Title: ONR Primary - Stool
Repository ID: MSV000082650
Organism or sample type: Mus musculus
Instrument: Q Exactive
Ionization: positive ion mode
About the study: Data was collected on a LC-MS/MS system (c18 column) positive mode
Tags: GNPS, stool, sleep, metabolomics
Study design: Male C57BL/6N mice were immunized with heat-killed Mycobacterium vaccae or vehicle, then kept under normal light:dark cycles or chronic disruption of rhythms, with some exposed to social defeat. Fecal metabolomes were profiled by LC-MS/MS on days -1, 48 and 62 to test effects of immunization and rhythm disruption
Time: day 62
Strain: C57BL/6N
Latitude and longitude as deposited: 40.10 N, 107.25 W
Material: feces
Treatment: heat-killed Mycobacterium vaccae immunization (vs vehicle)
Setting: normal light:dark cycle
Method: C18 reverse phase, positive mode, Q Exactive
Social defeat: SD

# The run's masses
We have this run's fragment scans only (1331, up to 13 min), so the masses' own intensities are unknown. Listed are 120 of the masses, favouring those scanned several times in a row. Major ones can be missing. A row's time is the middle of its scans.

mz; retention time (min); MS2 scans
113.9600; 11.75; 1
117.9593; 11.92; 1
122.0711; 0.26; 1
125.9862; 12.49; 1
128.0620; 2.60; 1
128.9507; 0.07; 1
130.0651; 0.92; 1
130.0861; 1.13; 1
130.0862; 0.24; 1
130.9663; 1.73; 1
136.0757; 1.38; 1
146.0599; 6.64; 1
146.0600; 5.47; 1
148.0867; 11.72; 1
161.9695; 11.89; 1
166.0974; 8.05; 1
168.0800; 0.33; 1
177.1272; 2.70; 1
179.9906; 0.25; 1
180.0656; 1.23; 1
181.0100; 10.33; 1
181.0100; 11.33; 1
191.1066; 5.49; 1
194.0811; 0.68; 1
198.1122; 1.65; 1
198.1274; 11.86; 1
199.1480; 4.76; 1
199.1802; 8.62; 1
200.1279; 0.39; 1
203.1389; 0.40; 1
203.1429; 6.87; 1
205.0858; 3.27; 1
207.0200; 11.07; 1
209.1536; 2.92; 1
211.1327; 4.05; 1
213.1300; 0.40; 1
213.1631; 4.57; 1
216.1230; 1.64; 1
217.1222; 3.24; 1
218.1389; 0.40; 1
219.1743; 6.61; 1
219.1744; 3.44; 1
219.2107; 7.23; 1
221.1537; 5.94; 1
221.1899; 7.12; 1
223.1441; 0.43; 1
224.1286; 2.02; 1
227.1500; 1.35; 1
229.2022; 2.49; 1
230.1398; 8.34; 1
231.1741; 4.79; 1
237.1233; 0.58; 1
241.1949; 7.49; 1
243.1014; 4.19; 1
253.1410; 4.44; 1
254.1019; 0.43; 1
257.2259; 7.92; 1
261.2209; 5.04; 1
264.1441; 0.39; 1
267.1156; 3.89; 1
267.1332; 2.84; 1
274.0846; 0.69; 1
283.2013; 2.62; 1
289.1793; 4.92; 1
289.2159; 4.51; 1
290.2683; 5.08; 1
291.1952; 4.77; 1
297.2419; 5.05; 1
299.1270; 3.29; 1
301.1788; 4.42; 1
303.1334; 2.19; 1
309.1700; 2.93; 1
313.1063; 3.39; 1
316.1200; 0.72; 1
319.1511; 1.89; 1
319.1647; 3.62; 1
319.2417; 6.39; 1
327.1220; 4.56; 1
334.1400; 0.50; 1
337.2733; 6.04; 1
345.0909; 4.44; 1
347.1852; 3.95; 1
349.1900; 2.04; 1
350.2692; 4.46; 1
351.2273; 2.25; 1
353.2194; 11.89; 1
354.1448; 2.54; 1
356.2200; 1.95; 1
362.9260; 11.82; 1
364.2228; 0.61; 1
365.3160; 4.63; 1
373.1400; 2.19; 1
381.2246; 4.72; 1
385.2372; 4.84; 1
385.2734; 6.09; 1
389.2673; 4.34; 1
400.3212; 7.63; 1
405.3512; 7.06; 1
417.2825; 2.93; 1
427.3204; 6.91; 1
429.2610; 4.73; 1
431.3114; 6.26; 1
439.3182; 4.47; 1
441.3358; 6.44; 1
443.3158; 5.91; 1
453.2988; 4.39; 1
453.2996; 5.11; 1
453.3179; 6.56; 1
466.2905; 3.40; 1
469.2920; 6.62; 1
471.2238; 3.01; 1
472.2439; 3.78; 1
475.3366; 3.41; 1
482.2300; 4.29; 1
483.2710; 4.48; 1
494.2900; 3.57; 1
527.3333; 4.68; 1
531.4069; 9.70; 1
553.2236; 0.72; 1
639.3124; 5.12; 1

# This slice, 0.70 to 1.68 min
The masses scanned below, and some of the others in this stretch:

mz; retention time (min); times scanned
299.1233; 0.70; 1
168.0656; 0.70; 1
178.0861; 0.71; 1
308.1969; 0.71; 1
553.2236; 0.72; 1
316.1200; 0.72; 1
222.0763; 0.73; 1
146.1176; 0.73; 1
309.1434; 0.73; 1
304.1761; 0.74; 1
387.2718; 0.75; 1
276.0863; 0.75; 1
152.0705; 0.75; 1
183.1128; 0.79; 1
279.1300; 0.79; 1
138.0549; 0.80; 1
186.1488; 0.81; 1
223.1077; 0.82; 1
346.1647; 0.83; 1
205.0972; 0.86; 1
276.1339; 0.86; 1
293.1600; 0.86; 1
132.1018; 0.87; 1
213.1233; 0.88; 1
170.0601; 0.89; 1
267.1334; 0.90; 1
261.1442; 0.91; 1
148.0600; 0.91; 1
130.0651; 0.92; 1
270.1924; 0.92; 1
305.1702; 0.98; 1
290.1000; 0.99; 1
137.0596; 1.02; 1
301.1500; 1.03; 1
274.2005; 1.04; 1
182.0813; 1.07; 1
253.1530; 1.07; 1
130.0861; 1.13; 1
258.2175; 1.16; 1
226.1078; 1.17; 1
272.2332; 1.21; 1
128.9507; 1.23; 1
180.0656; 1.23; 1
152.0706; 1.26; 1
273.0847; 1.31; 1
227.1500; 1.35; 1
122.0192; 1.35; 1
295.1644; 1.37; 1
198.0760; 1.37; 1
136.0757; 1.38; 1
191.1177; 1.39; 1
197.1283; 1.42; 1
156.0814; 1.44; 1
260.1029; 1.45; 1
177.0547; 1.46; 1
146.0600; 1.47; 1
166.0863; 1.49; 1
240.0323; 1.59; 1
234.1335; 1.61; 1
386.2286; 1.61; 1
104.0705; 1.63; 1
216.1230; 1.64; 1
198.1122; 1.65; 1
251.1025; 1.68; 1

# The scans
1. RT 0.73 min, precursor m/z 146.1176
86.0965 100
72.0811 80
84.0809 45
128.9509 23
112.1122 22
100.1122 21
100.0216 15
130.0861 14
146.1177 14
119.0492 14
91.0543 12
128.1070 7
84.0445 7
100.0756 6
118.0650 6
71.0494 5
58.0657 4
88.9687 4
The ion is C7H16NO2+. Estimated probability 1.00. Class: Carboxylic acids and derivatives.
Peak formulas, by exact mass: 146.1177 = C7H16NO2+ (precursor) | 130.0861 = C6H12NO2+ | 128.1070 = C7H14NO+ | 100.1122 = C6H14N+ | 100.0756 = C5H10NO+ | 86.0965 = C5H12N+ | 84.0809 = C5H10N+ | 84.0445 = C4H6NO+ | 72.0811 = C4H10N+ | 71.0494 = C4H7O+ | 58.0657 = C3H8N+

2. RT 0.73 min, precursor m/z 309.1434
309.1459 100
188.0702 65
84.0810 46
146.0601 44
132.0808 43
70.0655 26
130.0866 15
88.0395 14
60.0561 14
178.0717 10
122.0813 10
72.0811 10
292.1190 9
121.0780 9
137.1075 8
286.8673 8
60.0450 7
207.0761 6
C15H21N2O5+; most likely C15H20N2O5 as [M+H]+. No structure assigned. Estimated probability 0.75.
Peak formulas, by exact mass: 309.1459 = C15H21N2O5+ (precursor) | 292.1190 = C15H18NO5+ | 207.0761 = C10H11N2O3+ | 188.0702 = C11H10NO2+ | 178.0717 = C6H12NO5+ | 146.0601 = C9H8NO+ | 137.1075 = C8H13N2+ | 132.0808 = C9H10N+ | 130.0866 = C6H12NO2+ | 122.0813 = C4H12NO3+ | 88.0395 = C3H6NO2+ | 84.0810 = C5H10N+ | 72.0811 = C4H10N+ | 70.0655 = C4H8N+ | 60.0450 = C2H6NO+

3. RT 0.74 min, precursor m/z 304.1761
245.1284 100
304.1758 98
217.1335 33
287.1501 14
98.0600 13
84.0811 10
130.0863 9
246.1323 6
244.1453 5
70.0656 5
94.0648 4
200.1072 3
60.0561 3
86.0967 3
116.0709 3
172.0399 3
[M+H]+ of C15H21N5O2; probably N=C(N)NCCCC1NC(=O)C(Cc2ccccc2)NC1=O or a near isomer. Estimated probability 0.74. Class: Carboxylic acids and derivatives.
Peak formulas, by exact mass: 304.1758 = C15H22N5O2+ (precursor) | 287.1501 = C15H19N4O2+ | 245.1284 = C14H17N2O2+ | 244.1453 = C14H18N3O+ | 217.1335 = C13H17N2O+ | 130.0863 = C6H12NO2+ | 98.0600 = C5H8NO+ | 84.0811 = C5H10N+ | 70.0656 = C4H8N+

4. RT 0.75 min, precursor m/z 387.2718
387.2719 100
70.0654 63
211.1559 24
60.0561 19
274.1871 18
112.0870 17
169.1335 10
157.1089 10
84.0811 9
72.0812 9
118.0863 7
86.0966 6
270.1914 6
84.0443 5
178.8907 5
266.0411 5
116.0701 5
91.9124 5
C17H35N6O4+; most likely C17H34N6O4 as [M+H]+. No structure assigned. A better scan would help confirm this. Estimated probability 0.86.
Peak formulas, by exact mass: 387.2719 = C17H35N6O4+ (precursor) | 274.1871 = C11H24N5O3+ | 270.1914 = C12H24N5O2+ | 211.1559 = C10H19N4O+ | 169.1335 = C9H17N2O+ | 157.1089 = C6H13N4O+ | 118.0863 = C5H12NO2+ | 116.0701 = C5H10NO2+ | 112.0870 = C5H10N3+ | 86.0966 = C5H12N+ | 84.0811 = C5H10N+ | 84.0443 = C4H6NO+ | 72.0812 = C4H10N+ | 70.0654 = C4H8N+

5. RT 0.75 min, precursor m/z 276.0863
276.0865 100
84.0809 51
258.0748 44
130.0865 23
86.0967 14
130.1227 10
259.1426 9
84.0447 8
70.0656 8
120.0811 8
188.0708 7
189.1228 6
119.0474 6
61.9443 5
Ion formula probably C14H14NO5+. This ion alone may not settle the call.

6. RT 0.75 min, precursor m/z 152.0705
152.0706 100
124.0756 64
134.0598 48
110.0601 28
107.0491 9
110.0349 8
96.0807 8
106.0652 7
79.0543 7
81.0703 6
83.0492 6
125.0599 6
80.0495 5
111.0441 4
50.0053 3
The ion is C8H10NO2+. Estimated probability 1.00.
Peak formulas, by exact mass: 152.0706 = C8H10NO2+ (precursor) | 134.0598 = C8H8NO+ | 125.0599 = C7H9O2+ | 124.0756 = C7H10NO+ | 111.0441 = C6H7O2+ | 110.0601 = C6H8NO+ | 107.0491 = C7H7O+ | 106.0652 = C7H8N+ | 96.0807 = C6H10N+ | 83.0492 = C5H7O+ | 81.0703 = C6H9+ | 80.0495 = C5H6N+ | 79.0543 = C6H7+

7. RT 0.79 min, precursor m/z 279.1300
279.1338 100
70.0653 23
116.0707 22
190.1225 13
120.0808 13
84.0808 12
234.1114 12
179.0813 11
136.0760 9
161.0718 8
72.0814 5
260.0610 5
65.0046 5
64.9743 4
Small ions: 136.0760 C8H10NO+, 120.0808 C8H10N+, 116.0707 C5H10NO2+, 84.0808 C5H10N+, 72.0814 C4H10N+, 70.0653 C4H8N+. No confident formula. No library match.

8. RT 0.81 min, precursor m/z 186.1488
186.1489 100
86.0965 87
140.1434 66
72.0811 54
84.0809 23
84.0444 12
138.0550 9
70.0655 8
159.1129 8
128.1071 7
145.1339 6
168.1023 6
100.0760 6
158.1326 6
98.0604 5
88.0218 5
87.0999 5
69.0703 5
C10H20NO2+; most likely C10H19NO2 as [M+H]+. No structure assigned. Estimated probability 0.91. Class: Carboxylic acids and derivatives. A better scan would help confirm this.
Peak formulas, by exact mass: 186.1489 = C10H20NO2+ (precursor) | 140.1434 = C9H18N+ | 128.1071 = C7H14NO+ | 100.0760 = C5H10NO+ | 98.0604 = C5H8NO+ | 86.0965 = C5H12N+ | 84.0809 = C5H10N+ | 84.0444 = C4H6NO+ | 72.0811 = C4H10N+ | 70.0655 = C4H8N+ | 69.0703 = C5H9+

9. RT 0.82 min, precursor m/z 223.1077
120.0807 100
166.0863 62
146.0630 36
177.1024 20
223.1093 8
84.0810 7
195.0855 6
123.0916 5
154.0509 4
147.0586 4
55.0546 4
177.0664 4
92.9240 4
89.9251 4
[M+H]+ of C11H14N2O3; probably Glycyl-phenylalanine, NCC(=O)NC(Cc1ccccc1)C(=O)O or a near isomer. Estimated probability 0.90. Class: Carboxylic acids and derivatives.
Peak formulas, by exact mass: 223.1093 = C11H15N2O3+ (precursor) | 177.1024 = C10H13N2O+ | 177.0664 = C9H9N2O2+ | 166.0863 = C9H12NO2+ | 123.0916 = C7H11N2+ | 120.0807 = C8H10N+ | 84.0810 = C5H10N+ | 55.0546 = C4H7+

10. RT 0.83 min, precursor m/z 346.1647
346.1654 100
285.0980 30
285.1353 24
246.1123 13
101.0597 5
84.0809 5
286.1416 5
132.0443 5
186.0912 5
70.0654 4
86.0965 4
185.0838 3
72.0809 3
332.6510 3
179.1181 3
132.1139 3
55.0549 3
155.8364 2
Small ions: 132.1139 C5H14N3O+, 101.0597 C5H9O2+, 86.0965 C5H12N+, 84.0809 C5H10N+, 72.0809 C4H10N+, 70.0654 C4H8N+, 55.0549 C4H7+. No confident formula. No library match.

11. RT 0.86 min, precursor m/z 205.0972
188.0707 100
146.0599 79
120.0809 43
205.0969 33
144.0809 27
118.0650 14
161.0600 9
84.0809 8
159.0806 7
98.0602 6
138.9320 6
[M+H]+ of C11H12N2O2, probably Tryptophan, NC(Cc1c[nH]c2ccccc12)C(=O)O. Estimated probability 0.80. Class: Indoles and derivatives.
Chance of each structure for C11H12N2O2 [M+H]+: Tryptophan, NC(Cc1c[nH]c2ccccc12)C(=O)O 0.80 | other 0.20
Peak formulas, by exact mass: 205.0969 = C11H13N2O2+ (precursor) | 188.0707 = C11H10NO2+ | 161.0600 = C10H9O2+ | 146.0599 = C9H8NO+ | 144.0809 = C10H10N+ | 120.0809 = C8H10N+ | 118.0650 = C8H8N+ (piece *c1c[nH]c2ccccc12) | 98.0602 = C5H8NO+ | 84.0809 = C5H10N+

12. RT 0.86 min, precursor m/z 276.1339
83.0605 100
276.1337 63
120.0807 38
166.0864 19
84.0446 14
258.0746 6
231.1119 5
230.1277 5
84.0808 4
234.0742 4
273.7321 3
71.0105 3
Tentatively Gln-Phe, NC(=O)CCC(N)C(=O)NC(Cc1ccccc1)C(=O)O or a related isomer (C14H19N3O4, [M+H-H2O]+). Estimated probability 0.55. Class: Carboxylic acids and derivatives.
Peak formulas, by exact mass: 276.1337 = C14H18N3O3+ (precursor) | 231.1119 = C13H15N2O2+ | 166.0864 = C9H12NO2+ | 120.0807 = C8H10N+ | 84.0808 = C5H10N+ | 84.0446 = C4H6NO+ | 83.0605 = C4H7N2+

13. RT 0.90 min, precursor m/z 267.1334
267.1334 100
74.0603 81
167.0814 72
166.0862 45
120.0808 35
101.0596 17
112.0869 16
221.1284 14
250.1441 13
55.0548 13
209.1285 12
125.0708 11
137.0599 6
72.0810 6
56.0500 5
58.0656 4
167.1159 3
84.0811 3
Tentatively H-Thr-Phe-OH, CC(O)C(N)C(=O)NC(Cc1ccccc1)C(=O)O or a related isomer (C13H18N2O4, [M+H]+). Estimated probability 0.64. Class: Carboxylic acids and derivatives.
Peak formulas, by exact mass: 267.1334 = C13H19N2O4+ (precursor) | 221.1284 = C12H17N2O2+ | 209.1285 = C11H17N2O2+ | 167.0814 = C8H11N2O2+ | 166.0862 = C9H12NO2+ | 137.0599 = C8H9O2+ | 125.0708 = C6H9N2O+ | 120.0808 = C8H10N+ | 101.0596 = C5H9O2+ | 74.0603 = C3H8NO+ | 72.0810 = C4H10N+ | 58.0656 = C3H8N+ | 56.0500 = C3H6N+ | 55.0548 = C4H7+

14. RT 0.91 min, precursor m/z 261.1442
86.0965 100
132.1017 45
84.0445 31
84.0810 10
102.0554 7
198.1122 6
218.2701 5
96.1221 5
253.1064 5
Tentatively gamma-Glutamylleucine, CC(C)CC(NC(=O)CCC(N)C(=O)O)C(=O)O or a related isomer (C11H20N2O5, [M+H]+). Estimated probability 0.56. Class: Carboxylic acids and derivatives.
Peak formulas, by exact mass: 198.1122 = C10H16NO3+ | 132.1017 = C6H14NO2+ | 102.0554 = C4H8NO2+ | 86.0965 = C5H12N+ | 84.0810 = C5H10N+ | 84.0445 = C4H6NO+

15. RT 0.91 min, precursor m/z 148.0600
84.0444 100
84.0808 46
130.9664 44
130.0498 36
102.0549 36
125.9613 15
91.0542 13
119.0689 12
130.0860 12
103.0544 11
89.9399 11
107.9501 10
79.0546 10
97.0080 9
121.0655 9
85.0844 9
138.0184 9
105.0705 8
[M+H]+ of C5H9NO4; best candidate, uncertain: glutamic acid, NC(CCC(=O)O)C(=O)O.

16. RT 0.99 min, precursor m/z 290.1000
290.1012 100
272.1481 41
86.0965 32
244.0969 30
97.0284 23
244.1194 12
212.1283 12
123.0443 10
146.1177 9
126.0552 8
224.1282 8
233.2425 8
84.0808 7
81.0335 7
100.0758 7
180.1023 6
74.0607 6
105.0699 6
Small ions: 146.1177 C7H16NO2+, 126.0552 C6H8NO2+, 123.0443 C7H7O2+, 105.0699 C8H9+, 100.0758 C5H10NO+, 97.0284 C5H5O2+, 86.0965 C5H12N+, 84.0808 C5H10N+, 81.0335 C5H5O+, 74.0607 C3H8NO+. No confident formula. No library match.

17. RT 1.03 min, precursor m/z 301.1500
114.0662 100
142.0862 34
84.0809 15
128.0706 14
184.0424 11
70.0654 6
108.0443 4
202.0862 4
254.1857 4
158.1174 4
Ranked ion formulas (unconfirmed): C12H21N4O5+ 0.54. Top candidate: [M+H]+ of C12H20N4O5. Assuming C12H21N4O5+: assigned product ions: 142.0862 C7H12NO2+, 128.0706 C6H10NO2+, 114.0662 C4H8N3O+, 108.0443 C6H6NO+, 84.0809 C5H10N+, 70.0654 C4H8N+. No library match.

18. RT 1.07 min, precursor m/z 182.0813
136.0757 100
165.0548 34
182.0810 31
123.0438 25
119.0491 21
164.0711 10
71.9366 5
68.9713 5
[M+H]+ of C9H11NO3; probably Tyrosine, NC(Cc1ccc(O)cc1)C(=O)O or a near isomer. Estimated probability 0.72. Class: Carboxylic acids and derivatives.
Chance of each structure for C9H11NO3 [M+H]+: Tyrosine, NC(Cc1ccc(O)cc1)C(=O)O 0.45 | other 0.55
Peak formulas, by exact mass: 182.0810 = C9H12NO3+ (precursor) | 165.0548 = C9H9O3+ | 164.0711 = C9H10NO2+ | 136.0757 = C8H10NO+ | 123.0438 = C7H7O2+ | 119.0491 = C8H7O+

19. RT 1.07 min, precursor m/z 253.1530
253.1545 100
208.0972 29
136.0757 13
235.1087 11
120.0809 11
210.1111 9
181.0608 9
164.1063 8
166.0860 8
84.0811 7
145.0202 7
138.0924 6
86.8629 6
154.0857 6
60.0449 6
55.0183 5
Small ions: 136.0757 C8H10NO+, 120.0809 C8H10N+, 84.0811 C5H10N+, 60.0449 C2H6NO+, 55.0183 C3H3O+. No confident formula. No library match.

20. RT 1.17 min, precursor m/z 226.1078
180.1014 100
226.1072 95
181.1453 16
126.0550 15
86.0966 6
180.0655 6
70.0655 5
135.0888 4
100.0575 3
The ion is C11H16NO4+. A better scan would help confirm this. Estimated probability 0.92.
Peak formulas, by exact mass: 226.1072 = C11H16NO4+ (precursor) | 180.1014 = C10H14NO2+ | 180.0655 = C9H10NO3+ | 126.0550 = C6H8NO2+ | 86.0966 = C5H12N+ | 70.0655 = C4H8N+

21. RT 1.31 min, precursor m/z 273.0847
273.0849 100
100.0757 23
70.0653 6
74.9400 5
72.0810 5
Ion formula probably C12H14N2NaO4+. This ion alone may not settle the call. Estimated probability 0.87.
Peak formulas, by exact mass: 273.0849 = C12H14N2NaO4+ (precursor) | 100.0757 = C5H10NO+ | 72.0810 = C4H10N+ | 70.0653 = C4H8N+

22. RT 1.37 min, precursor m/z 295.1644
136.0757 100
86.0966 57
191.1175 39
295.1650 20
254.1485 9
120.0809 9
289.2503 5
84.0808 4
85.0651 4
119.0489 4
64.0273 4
Tentatively H-Tyr-Leu-OH, CC(C)CC(NC(=O)C(N)Cc1ccc(O)cc1)C(=O)O or a related isomer (C15H22N2O4, [M+H]+). A better scan would help confirm this. Estimated probability 0.59.
Peak formulas, by exact mass: 295.1650 = C15H23N2O4+ (precursor) | 191.1175 = C11H15N2O+ | 136.0757 = C8H10NO+ | 120.0809 = C8H10N+ | 86.0966 = C5H12N+ | 85.0651 = C5H9O+ | 84.0808 = C5H10N+

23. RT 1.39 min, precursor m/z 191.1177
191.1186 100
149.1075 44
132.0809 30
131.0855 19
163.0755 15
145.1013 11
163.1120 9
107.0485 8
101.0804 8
Ion formula probably C11H15N2O+. Estimated probability 0.88.
Chance of each structure for C11H14N2O [M+H]+: N-Acetylnornicotine, CC(=O)N1CCCC1c1cccnc1 0.16 | other 0.84
Peak formulas, by exact mass: 191.1186 = C11H15N2O+ (precursor) | 149.1075 = C9H13N2+ | 132.0809 = C9H10N+ | 131.0855 = C10H11+ | 107.0485 = C7H7O+

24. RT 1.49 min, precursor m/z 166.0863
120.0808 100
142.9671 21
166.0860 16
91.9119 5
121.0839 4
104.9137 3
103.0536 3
Tentatively Phenylalanine, NC(Cc1ccccc1)C(=O)O or a related isomer (C9H11NO2, [M+H]+). Estimated probability 0.56. Class: Carboxylic acids and derivatives.
Chance of each structure for C9H11NO2 [M+H]+: Phenylalanine, NC(Cc1ccccc1)C(=O)O 0.45 | other 0.55
Peak formulas, by exact mass: 166.0860 = C9H12NO2+ (precursor) | 120.0808 = C8H10N+

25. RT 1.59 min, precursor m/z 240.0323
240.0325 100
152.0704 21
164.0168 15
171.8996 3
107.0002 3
Ion formula probably C10H10NO4S+. Estimated probability 0.52.
Chance of each structure for C10H9NO4S [M+H]+: 7-Amino-4-hydroxynaphthalene-2-sulfonic acid, Nc1ccc2c(O)cc(S(=O)(=O)O)cc2c1 0.11 | other 0.89
Peak formulas, by exact mass: 240.0325 = C10H10NO4S+ (precursor) | 164.0168 = C8H6NOS+ | 152.0704 = C8H10NO2+

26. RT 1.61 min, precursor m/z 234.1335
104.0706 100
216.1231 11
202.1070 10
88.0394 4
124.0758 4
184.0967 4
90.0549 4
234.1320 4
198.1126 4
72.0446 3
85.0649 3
[M+H]+ of C10H19NO5; best candidate, uncertain: Methyl pantothenate, COC(=O)CCNC(=O)C(O)C(C)(C)CO. Estimated probability 0.64. Class: Carboxylic acids and derivatives.
Chance of each structure for C10H19NO5 [M+H]+: Methyl pantothenate, COC(=O)CCNC(=O)C(O)C(C)(C)CO 0.64 | other 0.36
Peak formulas, by exact mass: 234.1320 = C10H20NO5+ (precursor) | 216.1231 = C10H18NO4+ | 202.1070 = C9H16NO4+ | 184.0967 = C9H14NO3+ | 124.0758 = C7H10NO+ | 104.0706 = C4H10NO2+ | 88.0394 = C3H6NO2+

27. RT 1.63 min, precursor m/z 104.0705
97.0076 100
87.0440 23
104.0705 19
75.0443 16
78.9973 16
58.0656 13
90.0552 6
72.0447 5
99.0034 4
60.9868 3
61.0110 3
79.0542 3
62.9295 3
The ion is C4H10NO2+. Possibly formed in the source. Some main peaks are unassigned, so the spectrum may be mixed.

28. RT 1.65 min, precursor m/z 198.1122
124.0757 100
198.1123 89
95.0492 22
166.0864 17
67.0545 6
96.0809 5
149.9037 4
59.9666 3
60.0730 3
C10H16NO3+; most likely C10H15NO3 as [M+H]+. No structure assigned. Estimated probability 0.78.
Peak formulas, by exact mass: 198.1123 = C10H16NO3+ (precursor) | 166.0864 = C9H12NO2+ | 124.0757 = C7H10NO+ | 96.0809 = C6H10N+ | 95.0492 = C6H7O+ | 67.0545 = C5H7+

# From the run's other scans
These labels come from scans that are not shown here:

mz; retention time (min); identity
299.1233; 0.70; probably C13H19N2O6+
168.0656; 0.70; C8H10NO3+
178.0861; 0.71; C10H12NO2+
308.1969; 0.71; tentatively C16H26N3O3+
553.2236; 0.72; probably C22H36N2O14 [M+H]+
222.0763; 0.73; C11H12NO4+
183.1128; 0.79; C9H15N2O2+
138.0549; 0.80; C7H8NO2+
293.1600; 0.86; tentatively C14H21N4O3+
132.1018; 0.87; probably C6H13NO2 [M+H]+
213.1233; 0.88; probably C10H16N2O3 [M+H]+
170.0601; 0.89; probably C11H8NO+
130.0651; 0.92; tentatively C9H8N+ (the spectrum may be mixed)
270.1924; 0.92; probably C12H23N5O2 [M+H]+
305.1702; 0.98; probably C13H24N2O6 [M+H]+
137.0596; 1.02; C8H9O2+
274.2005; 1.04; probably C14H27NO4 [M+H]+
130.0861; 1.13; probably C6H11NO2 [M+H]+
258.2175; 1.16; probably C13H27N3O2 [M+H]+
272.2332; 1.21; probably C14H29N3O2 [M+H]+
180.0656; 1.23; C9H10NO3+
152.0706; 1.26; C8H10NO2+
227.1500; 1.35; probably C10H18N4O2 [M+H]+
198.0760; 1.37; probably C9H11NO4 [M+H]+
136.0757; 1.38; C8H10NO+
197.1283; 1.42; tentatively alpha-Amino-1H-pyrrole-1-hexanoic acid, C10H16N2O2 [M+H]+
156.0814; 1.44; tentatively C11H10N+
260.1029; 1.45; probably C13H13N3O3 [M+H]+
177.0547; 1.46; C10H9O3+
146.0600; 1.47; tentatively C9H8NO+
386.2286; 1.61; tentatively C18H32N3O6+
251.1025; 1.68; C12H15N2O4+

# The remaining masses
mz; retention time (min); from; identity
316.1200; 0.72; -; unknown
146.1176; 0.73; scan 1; C7H16NO2+
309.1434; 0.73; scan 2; probably C15H20N2O5 [M+H]+
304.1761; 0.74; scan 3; likely N=C(N)NCCCC1NC(=O)C(Cc2ccccc2)NC1=O or an isomer, C15H21N5O2 [M+H]+
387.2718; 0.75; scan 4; probably C17H34N6O4 [M+H]+
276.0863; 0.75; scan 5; tentatively C14H14NO5+
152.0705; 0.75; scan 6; C8H10NO2+
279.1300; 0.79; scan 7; unknown
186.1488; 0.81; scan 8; probably C10H19NO2 [M+H]+
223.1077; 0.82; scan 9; likely Glycyl-phenylalanine or an isomer, C11H14N2O3 [M+H]+
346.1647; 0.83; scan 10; unknown
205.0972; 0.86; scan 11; likely Tryptophan, C11H12N2O2 [M+H]+
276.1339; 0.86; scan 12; tentatively Gln-Phe or an isomer, C14H19N3O4 [M+H-H2O]+
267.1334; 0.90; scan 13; tentatively H-Thr-Phe-OH or an isomer, C13H18N2O4 [M+H]+
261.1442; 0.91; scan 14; tentatively gamma-Glutamylleucine or an isomer, C11H20N2O5 [M+H]+
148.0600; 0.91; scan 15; tentatively glutamic acid, C5H9NO4 [M+H]+
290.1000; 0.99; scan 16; unknown
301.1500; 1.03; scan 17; unknown
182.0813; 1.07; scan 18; likely Tyrosine or an isomer, C9H11NO3 [M+H]+
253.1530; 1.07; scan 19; unknown
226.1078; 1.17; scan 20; probably C11H16NO4+
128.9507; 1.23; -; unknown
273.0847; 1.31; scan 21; tentatively C12H14N2NaO4+
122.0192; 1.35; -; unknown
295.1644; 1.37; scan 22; tentatively H-Tyr-Leu-OH or an isomer, C15H22N2O4 [M+H]+
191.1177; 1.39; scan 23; tentatively C11H15N2O+
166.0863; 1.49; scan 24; tentatively Phenylalanine or an isomer, C9H11NO2 [M+H]+
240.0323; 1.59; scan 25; tentatively C10H10NO4S+
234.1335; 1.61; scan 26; tentatively Methyl pantothenate, C10H19NO5 [M+H]+
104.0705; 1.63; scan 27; probably C4H10NO2+ (the spectrum may be mixed)
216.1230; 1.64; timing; probably [M+H-H2O]+ of the molecule that gives 234.1335 (tentatively Methyl pantothenate)
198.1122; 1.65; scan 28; probably C10H15NO3 [M+H]+

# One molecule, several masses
- At 1.61 min, 2 masses probably come from one molecule, tentatively Methyl pantothenate (C10H19NO5): 234.1335 [M+H]+ and 216.1230 [M+H-H2O]+.